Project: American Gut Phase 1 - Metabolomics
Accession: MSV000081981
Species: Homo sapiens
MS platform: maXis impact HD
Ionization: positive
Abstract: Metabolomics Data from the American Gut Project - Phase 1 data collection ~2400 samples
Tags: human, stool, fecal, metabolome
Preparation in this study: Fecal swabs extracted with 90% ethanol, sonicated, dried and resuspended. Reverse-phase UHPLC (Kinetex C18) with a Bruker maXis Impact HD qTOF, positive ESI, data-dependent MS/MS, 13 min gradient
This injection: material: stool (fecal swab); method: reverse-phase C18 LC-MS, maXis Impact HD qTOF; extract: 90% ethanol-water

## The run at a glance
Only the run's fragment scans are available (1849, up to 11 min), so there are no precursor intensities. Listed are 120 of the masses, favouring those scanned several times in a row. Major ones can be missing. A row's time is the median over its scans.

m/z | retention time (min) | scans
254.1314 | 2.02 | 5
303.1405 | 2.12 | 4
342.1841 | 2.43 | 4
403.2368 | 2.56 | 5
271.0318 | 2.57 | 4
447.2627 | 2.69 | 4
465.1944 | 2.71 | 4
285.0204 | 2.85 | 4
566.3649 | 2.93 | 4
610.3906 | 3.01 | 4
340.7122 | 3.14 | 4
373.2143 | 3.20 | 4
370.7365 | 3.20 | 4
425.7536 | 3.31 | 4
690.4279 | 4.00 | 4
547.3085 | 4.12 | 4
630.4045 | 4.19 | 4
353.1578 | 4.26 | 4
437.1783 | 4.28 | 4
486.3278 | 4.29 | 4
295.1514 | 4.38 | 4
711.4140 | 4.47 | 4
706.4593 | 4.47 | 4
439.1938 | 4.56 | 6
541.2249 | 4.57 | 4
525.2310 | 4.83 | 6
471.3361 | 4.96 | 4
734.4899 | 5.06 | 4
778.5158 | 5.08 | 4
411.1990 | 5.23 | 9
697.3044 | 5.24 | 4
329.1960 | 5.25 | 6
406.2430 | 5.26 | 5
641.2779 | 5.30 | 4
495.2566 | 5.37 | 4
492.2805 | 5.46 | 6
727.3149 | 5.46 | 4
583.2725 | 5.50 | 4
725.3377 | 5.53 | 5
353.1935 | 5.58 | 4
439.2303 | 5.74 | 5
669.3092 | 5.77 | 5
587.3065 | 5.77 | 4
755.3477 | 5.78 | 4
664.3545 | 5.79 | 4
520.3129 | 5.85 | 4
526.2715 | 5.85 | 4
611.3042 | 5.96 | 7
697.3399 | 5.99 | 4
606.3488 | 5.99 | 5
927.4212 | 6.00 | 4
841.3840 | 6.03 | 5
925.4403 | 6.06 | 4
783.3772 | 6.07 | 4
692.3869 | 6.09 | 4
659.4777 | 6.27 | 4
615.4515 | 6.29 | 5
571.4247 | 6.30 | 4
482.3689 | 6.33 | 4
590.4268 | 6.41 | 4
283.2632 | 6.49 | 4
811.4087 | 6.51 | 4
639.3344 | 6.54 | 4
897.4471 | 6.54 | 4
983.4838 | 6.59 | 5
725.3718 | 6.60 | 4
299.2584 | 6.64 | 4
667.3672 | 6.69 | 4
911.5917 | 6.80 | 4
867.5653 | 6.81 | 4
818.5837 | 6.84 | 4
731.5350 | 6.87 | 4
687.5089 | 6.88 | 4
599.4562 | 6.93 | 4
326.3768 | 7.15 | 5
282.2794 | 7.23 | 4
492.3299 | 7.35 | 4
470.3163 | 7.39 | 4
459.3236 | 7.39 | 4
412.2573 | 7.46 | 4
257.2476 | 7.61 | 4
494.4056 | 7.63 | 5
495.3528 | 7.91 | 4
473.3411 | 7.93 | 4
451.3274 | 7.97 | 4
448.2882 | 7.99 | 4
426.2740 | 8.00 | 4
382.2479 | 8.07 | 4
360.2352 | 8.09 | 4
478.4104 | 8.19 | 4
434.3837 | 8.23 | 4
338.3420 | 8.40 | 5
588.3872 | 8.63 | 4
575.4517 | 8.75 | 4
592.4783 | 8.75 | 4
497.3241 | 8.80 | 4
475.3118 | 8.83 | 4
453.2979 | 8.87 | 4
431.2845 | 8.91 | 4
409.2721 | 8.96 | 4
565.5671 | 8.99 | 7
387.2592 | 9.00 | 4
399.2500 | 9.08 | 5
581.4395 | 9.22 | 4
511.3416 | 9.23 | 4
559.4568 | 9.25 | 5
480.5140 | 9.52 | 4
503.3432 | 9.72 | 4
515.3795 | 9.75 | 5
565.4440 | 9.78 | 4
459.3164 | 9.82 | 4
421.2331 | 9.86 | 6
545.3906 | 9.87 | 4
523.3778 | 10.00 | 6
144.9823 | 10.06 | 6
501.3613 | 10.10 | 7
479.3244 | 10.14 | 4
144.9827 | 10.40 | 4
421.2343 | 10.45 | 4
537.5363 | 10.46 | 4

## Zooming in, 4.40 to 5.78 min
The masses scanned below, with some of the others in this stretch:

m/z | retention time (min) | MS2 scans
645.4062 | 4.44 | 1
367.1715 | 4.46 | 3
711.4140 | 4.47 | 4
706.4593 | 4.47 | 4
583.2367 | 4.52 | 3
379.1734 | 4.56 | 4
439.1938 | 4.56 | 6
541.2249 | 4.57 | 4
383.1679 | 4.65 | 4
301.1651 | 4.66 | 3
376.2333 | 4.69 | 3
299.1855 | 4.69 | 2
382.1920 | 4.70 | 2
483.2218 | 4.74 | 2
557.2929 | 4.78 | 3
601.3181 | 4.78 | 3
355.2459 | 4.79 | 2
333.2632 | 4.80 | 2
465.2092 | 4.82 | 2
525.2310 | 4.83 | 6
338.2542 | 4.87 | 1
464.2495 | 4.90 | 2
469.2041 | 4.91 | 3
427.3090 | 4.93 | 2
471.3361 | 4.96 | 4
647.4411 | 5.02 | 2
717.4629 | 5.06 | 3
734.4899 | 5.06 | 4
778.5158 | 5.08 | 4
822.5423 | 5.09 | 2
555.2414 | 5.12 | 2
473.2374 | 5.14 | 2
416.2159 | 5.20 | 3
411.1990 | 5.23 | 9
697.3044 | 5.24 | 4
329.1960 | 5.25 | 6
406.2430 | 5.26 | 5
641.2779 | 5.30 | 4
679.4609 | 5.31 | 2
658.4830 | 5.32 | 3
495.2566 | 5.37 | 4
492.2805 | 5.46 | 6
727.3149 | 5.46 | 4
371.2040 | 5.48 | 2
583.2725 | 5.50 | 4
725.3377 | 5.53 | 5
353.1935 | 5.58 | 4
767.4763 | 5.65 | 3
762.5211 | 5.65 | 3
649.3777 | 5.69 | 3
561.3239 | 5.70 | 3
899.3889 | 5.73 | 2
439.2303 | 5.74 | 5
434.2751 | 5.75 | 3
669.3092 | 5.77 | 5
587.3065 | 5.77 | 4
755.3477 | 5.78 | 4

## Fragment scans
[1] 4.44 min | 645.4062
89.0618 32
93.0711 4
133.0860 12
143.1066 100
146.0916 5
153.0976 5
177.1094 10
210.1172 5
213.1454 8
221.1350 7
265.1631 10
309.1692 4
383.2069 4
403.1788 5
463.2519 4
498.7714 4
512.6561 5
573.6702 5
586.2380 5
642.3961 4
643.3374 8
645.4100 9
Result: Fragment formulas: 265.1631 C12H25O6+, 143.1066 C8H15O2+. The ion is C30H61O14+. (p = 0.96)

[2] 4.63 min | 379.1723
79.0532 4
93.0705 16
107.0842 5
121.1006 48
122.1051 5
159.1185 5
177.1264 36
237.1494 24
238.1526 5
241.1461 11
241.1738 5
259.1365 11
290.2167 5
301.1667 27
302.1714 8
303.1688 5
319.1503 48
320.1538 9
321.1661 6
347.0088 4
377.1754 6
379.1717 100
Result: Fragments: 319.1503 C16H24NaO5+, 177.1264 C12H17O+, 121.1006 C9H13+. C18H28NaO7+; most likely C18H28O7 as [M+Na]+. No structure assigned. (p = 0.95) Class: Carboxylic acids and derivatives.

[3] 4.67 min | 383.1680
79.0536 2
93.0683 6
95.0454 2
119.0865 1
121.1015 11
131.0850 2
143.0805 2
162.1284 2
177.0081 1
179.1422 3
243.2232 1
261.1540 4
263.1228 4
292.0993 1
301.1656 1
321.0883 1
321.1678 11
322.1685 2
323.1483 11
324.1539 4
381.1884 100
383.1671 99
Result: Assigned product ions: 323.1483 C17H23O6+, 321.1678 C16H26NaO5+. C17H28NaO8+; most likely C17H28O8 as [M+Na]+. No structure assigned.

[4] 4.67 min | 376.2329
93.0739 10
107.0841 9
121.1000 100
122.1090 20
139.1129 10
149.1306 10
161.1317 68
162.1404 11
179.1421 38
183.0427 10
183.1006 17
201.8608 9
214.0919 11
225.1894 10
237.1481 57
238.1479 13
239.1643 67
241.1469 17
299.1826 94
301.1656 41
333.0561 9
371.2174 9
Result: C18H34NO7+; most likely C18H30O7 as [M+NH4]+. No structure assigned. (p = 0.94)

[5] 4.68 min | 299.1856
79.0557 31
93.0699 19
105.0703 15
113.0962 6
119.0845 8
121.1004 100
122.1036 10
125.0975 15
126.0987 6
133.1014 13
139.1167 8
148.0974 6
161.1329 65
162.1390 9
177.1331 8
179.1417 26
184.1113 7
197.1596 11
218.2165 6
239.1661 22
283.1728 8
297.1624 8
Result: Best ion formula, uncertain: C16H27O5+. (p = 0.68).
Ranked candidates for C16H26O5 [M+H]+: COC1OC(OC(C)=O)C23OCCC2C(C)CCC3C1C, p=20%; CC(=O)OCCCC(=O)C1(C)CC(OC(C)=O)CC1(C)C, p=12%; none of these, p=68%

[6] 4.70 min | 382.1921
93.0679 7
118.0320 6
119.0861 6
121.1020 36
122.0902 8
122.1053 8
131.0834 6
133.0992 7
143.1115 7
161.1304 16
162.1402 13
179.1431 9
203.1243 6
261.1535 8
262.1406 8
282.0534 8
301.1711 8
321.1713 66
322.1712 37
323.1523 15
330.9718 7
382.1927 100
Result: Precursor loses C2H4O2 to 322.1712. Best ion formula, uncertain: C18H30NaO7+. What was isolated is the M+1 isotope of that ion.

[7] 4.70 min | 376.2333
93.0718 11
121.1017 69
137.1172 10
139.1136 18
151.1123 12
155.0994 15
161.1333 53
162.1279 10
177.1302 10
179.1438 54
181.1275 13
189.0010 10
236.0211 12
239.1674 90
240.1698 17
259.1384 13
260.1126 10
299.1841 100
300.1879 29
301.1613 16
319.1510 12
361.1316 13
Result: The ion is C18H34NO7+. A better scan would help confirm this.

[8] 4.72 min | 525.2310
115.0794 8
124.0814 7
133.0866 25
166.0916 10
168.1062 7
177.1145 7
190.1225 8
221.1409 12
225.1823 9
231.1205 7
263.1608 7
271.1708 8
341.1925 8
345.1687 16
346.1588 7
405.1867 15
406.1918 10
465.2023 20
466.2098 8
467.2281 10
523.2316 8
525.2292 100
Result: Precursor loses C6H12O6 to 345.1687. Best ion formula, uncertain: C24H38NaO11+. A better scan would help confirm this.

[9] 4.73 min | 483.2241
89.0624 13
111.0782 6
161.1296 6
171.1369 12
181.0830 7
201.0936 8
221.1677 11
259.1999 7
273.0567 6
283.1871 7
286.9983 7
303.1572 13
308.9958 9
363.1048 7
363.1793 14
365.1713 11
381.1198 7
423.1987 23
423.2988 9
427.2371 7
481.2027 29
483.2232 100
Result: No formula scored well. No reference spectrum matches.

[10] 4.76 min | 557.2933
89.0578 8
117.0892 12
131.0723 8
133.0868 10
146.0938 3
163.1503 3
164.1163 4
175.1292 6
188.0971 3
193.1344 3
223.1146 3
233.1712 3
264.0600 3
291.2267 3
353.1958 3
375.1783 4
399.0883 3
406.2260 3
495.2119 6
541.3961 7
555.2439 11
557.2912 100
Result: No formula scored well. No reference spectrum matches.

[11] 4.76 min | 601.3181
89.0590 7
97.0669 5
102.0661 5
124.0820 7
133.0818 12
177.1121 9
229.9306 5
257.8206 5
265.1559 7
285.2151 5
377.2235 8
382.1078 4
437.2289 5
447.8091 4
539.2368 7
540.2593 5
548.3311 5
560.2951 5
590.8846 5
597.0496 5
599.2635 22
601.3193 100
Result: Best ion formula, uncertain: C30H49O12+. The call may need more than this one scan.

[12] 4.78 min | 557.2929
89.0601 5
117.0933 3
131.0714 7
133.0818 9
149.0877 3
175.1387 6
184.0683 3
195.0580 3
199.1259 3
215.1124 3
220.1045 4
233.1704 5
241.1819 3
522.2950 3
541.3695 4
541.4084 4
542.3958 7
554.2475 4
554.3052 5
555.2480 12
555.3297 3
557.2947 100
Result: Fragments with one fitting formula: 89.0601 C4H9O2+. Commonly read as 89.0601 (polyethylene glycol unit), though other structures fit. No formula scored well. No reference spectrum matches.

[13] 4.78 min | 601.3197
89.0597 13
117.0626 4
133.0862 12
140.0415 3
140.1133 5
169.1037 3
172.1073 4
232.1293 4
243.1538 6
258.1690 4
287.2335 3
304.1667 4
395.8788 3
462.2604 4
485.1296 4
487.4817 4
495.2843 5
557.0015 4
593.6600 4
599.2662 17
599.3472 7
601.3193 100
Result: Fragments with one fitting formula: 172.1073 C7H14N3O2+, 89.0597 C4H9O2+. Commonly read as 89.0597 (polyethylene glycol unit), though other structures fit. No formula scored well. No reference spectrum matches.

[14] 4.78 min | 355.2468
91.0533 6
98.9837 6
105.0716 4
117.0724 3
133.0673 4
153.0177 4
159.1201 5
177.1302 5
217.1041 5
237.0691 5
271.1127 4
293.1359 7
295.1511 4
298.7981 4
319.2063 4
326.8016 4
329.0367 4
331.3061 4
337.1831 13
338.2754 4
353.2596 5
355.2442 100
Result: Best ion formula, uncertain: C18H36NaO5+. This ion alone may not settle the call.

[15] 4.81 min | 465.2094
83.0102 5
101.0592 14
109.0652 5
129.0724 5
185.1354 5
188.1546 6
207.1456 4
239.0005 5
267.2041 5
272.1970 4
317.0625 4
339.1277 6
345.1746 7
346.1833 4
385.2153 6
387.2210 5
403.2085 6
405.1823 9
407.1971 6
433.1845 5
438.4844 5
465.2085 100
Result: Precursor loses CH4O to 433.1845. Best ion formula, uncertain: C22H34NaO9+. A better scan would help confirm this.

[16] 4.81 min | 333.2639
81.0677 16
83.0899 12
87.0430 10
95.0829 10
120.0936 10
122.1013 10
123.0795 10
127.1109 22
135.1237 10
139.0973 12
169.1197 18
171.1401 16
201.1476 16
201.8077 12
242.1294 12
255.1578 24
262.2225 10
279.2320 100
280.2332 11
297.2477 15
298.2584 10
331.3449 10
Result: Precursor loses 3 H2O to 279.2320. Assigned ions: 279.2320 C18H31O2+, 201.1476 C11H21O3+, 127.1109 C8H15O+, 123.0795 C8H11O+, 87.0430 C4H7O2+. Best ion formula, uncertain: C18H37O5+.

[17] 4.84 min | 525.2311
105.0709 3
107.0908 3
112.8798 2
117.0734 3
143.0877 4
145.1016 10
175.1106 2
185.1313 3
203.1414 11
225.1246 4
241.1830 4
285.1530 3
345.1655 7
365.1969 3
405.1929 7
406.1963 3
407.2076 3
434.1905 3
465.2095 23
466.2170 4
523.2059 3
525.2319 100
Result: Precursor loses C2H4O2 to 465.2095, C6H12O6 to 345.1655. Fragment formulas: 407.2076 C22H31O7+, 345.1655 C18H26NaO5+, 225.1246 C14H18NaO+, 145.1016 C11H13+. Best ion formula, uncertain: C24H38NaO11+. (p = 0.81)

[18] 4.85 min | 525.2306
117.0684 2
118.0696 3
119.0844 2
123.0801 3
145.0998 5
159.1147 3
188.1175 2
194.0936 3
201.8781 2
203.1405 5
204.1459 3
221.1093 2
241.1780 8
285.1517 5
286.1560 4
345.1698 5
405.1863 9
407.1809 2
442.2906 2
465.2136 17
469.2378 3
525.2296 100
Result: Fragment formulas: 469.2378 C22H38NaO9+, 465.2136 C24H33O9+, 405.1863 C20H30NaO7+, 203.1405 C12H20NaO+, 123.0801 C8H11O+, 119.0844 C9H11+. Best ion formula, uncertain: C24H38NaO11+. (p = 0.78)

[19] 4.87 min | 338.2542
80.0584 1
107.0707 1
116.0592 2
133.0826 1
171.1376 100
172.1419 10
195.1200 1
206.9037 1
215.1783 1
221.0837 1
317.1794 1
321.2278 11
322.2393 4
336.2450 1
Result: The ion is C16H36NO6+. This ion alone may not settle the call. (p = 0.97)

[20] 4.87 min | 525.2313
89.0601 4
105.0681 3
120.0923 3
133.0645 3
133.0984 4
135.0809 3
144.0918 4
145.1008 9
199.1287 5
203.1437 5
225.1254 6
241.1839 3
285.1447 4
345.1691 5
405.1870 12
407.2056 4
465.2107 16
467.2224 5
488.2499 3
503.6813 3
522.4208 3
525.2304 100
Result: Precursor loses C2H4O2 to 465.2107, C6H12O6 to 345.1691. Fragments: 467.2224 C22H36NaO9+, 405.1870 C20H30NaO7+, 285.1447 C16H22NaO3+, 225.1254 C14H18NaO+, 203.1437 C14H19O+, 145.1008 C11H13+. Best ion formula, uncertain: C24H38NaO11+. (p = 0.82)

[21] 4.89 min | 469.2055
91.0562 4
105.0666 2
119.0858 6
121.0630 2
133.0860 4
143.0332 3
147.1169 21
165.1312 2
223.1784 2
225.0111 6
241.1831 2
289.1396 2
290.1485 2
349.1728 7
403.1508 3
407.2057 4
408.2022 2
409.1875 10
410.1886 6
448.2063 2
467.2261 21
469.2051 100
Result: Best ion formula, uncertain: C21H34NaO10+. A better scan would help confirm this.

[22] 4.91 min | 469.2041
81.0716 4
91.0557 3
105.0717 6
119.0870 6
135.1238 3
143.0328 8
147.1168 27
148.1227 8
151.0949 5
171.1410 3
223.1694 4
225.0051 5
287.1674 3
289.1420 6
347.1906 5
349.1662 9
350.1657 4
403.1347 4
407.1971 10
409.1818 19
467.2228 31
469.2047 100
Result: Precursor loses C2H4O2 to 409.1818, C6H12O6 to 289.1420. Best ion formula, uncertain: C21H34NaO10+. A better scan would help confirm this.

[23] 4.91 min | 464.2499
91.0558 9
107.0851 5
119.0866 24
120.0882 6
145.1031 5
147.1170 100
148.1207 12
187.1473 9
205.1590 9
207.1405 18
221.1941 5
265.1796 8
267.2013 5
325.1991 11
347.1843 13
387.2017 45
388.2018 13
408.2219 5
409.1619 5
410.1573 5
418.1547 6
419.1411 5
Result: C21H38NO10+; most likely C21H34O10 as [M+NH4]+. No structure assigned. A better scan would help confirm this. (p = 0.85)

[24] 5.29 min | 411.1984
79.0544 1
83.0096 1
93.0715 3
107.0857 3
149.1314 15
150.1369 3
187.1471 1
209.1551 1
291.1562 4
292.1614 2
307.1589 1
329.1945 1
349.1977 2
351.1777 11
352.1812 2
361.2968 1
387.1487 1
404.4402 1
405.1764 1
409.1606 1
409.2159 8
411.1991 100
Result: Assigned ions: 291.1562 C15H24NaO4+, 149.1314 C11H17+. C19H32NaO8+; most likely C19H32O8 as [M+Na]+. No structure assigned. (p = 0.94) Class: Carboxylic acids and derivatives.

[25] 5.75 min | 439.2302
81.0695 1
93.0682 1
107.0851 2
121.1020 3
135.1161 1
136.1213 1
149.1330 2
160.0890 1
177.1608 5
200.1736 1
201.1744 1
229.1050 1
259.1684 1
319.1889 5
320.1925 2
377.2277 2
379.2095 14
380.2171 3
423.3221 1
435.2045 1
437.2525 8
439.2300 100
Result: Fragment formulas: 377.2277 C20H34NaO5+, 229.1050 C9H18NaO5+, 149.1330 C11H17+, 135.1161 C10H15+, 107.0851 C8H11+, 81.0695 C6H9+. C21H36NaO8+; most likely C21H36O8 as [M+Na]+. No structure assigned. (p = 0.96)

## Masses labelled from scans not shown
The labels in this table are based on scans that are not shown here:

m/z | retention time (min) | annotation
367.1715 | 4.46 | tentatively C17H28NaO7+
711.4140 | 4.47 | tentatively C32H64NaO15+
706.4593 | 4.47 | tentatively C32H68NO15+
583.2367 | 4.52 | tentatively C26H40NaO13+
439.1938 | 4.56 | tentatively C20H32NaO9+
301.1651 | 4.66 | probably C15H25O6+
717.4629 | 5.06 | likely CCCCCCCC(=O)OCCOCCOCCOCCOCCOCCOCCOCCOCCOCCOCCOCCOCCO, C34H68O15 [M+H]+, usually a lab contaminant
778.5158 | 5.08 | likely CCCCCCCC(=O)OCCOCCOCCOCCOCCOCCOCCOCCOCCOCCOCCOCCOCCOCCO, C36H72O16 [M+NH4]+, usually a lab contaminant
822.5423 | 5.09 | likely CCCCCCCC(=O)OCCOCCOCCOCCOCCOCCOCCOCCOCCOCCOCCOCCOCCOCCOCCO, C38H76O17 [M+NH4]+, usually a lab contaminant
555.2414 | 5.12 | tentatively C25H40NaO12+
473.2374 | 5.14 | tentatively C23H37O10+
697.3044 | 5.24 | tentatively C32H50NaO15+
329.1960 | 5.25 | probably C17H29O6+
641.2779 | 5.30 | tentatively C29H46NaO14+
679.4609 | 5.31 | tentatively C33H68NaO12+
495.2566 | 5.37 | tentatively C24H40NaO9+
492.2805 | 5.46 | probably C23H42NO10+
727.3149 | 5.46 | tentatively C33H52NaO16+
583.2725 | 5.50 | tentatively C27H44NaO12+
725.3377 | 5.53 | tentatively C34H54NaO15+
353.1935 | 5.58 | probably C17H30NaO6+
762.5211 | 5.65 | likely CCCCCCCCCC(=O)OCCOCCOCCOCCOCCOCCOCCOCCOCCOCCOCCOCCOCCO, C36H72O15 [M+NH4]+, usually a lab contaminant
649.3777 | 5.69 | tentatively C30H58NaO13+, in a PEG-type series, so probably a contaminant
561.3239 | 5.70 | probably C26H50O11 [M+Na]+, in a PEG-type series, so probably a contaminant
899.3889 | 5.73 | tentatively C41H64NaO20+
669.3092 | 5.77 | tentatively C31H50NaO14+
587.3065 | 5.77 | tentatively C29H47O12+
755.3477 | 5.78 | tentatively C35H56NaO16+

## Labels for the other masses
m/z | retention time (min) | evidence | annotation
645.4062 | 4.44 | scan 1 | C30H61O14+, in a PEG-type series, so probably a contaminant
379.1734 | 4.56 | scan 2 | probably C18H28O7 [M+Na]+
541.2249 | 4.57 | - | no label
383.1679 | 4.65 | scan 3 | probably C17H28O8 [M+Na]+
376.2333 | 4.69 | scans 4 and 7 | probably C18H30O7 [M+NH4]+
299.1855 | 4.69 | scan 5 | tentatively C16H27O5+
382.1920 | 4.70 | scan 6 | perhaps an isotope peak of C18H30NaO7+
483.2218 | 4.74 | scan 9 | no label
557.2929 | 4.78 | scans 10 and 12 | no label
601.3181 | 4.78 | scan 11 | tentatively C30H49O12+
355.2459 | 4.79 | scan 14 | tentatively C18H36NaO5+
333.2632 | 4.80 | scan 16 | tentatively C18H37O5+
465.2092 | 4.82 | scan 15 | tentatively C22H34NaO9+
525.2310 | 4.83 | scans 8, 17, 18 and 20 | tentatively C24H38NaO11+
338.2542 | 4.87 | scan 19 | probably C16H36NO6+
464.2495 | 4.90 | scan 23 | probably C21H34O10 [M+NH4]+
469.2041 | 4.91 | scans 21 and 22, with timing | probably [M+Na]+ of the molecule that gives 464.2495 (C21H34O10)
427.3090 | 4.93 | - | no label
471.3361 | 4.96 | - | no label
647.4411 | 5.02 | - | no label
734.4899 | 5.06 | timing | probably [M+NH4]+ of the molecule that gives 717.4629 (C34H68O15), usually a lab contaminant
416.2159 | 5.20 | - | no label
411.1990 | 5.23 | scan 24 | probably C19H32O8 [M+Na]+
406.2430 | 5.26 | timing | probably [M+NH4]+ of the molecule that gives 411.1990 (C19H32O8)
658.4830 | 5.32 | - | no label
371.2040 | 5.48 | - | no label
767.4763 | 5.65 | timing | probably [M+Na]+ of the molecule that gives 762.5211 (C36H72O15), usually a lab contaminant
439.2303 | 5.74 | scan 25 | probably C21H36O8 [M+Na]+
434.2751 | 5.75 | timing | probably [M+NH4]+ of the molecule that gives 439.2303 (C21H36O8)

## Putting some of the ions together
- At 4.90 min, 2 masses probably come from one molecule, C21H34O10: 464.2495 [M+NH4]+ and 469.2041 [M+Na]+.
- At 5.06 min, 2 masses probably come from one molecule, likely CCCCCCCC(=O)OCCOCCOCCOCCOCCOCCOCCOCCOCCOCCOCCOCCOCCO (C34H68O15), usually a lab contaminant: 717.4629 [M+H]+ and 734.4899 [M+NH4]+.
- At 5.23 min, 2 masses probably come from one molecule, C19H32O8: 411.1990 [M+Na]+ and 406.2430 [M+NH4]+.
- At 5.65 min, 2 masses probably come from one molecule, likely CCCCCCCCCC(=O)OCCOCCOCCOCCOCCOCCOCCOCCOCCOCCOCCOCCOCCO (C36H72O15), usually a lab contaminant: 762.5211 [M+NH4]+ and 767.4763 [M+Na]+.
- At 5.74 min, 2 masses probably come from one molecule, C21H36O8: 439.2303 [M+Na]+ and 434.2751 [M+NH4]+.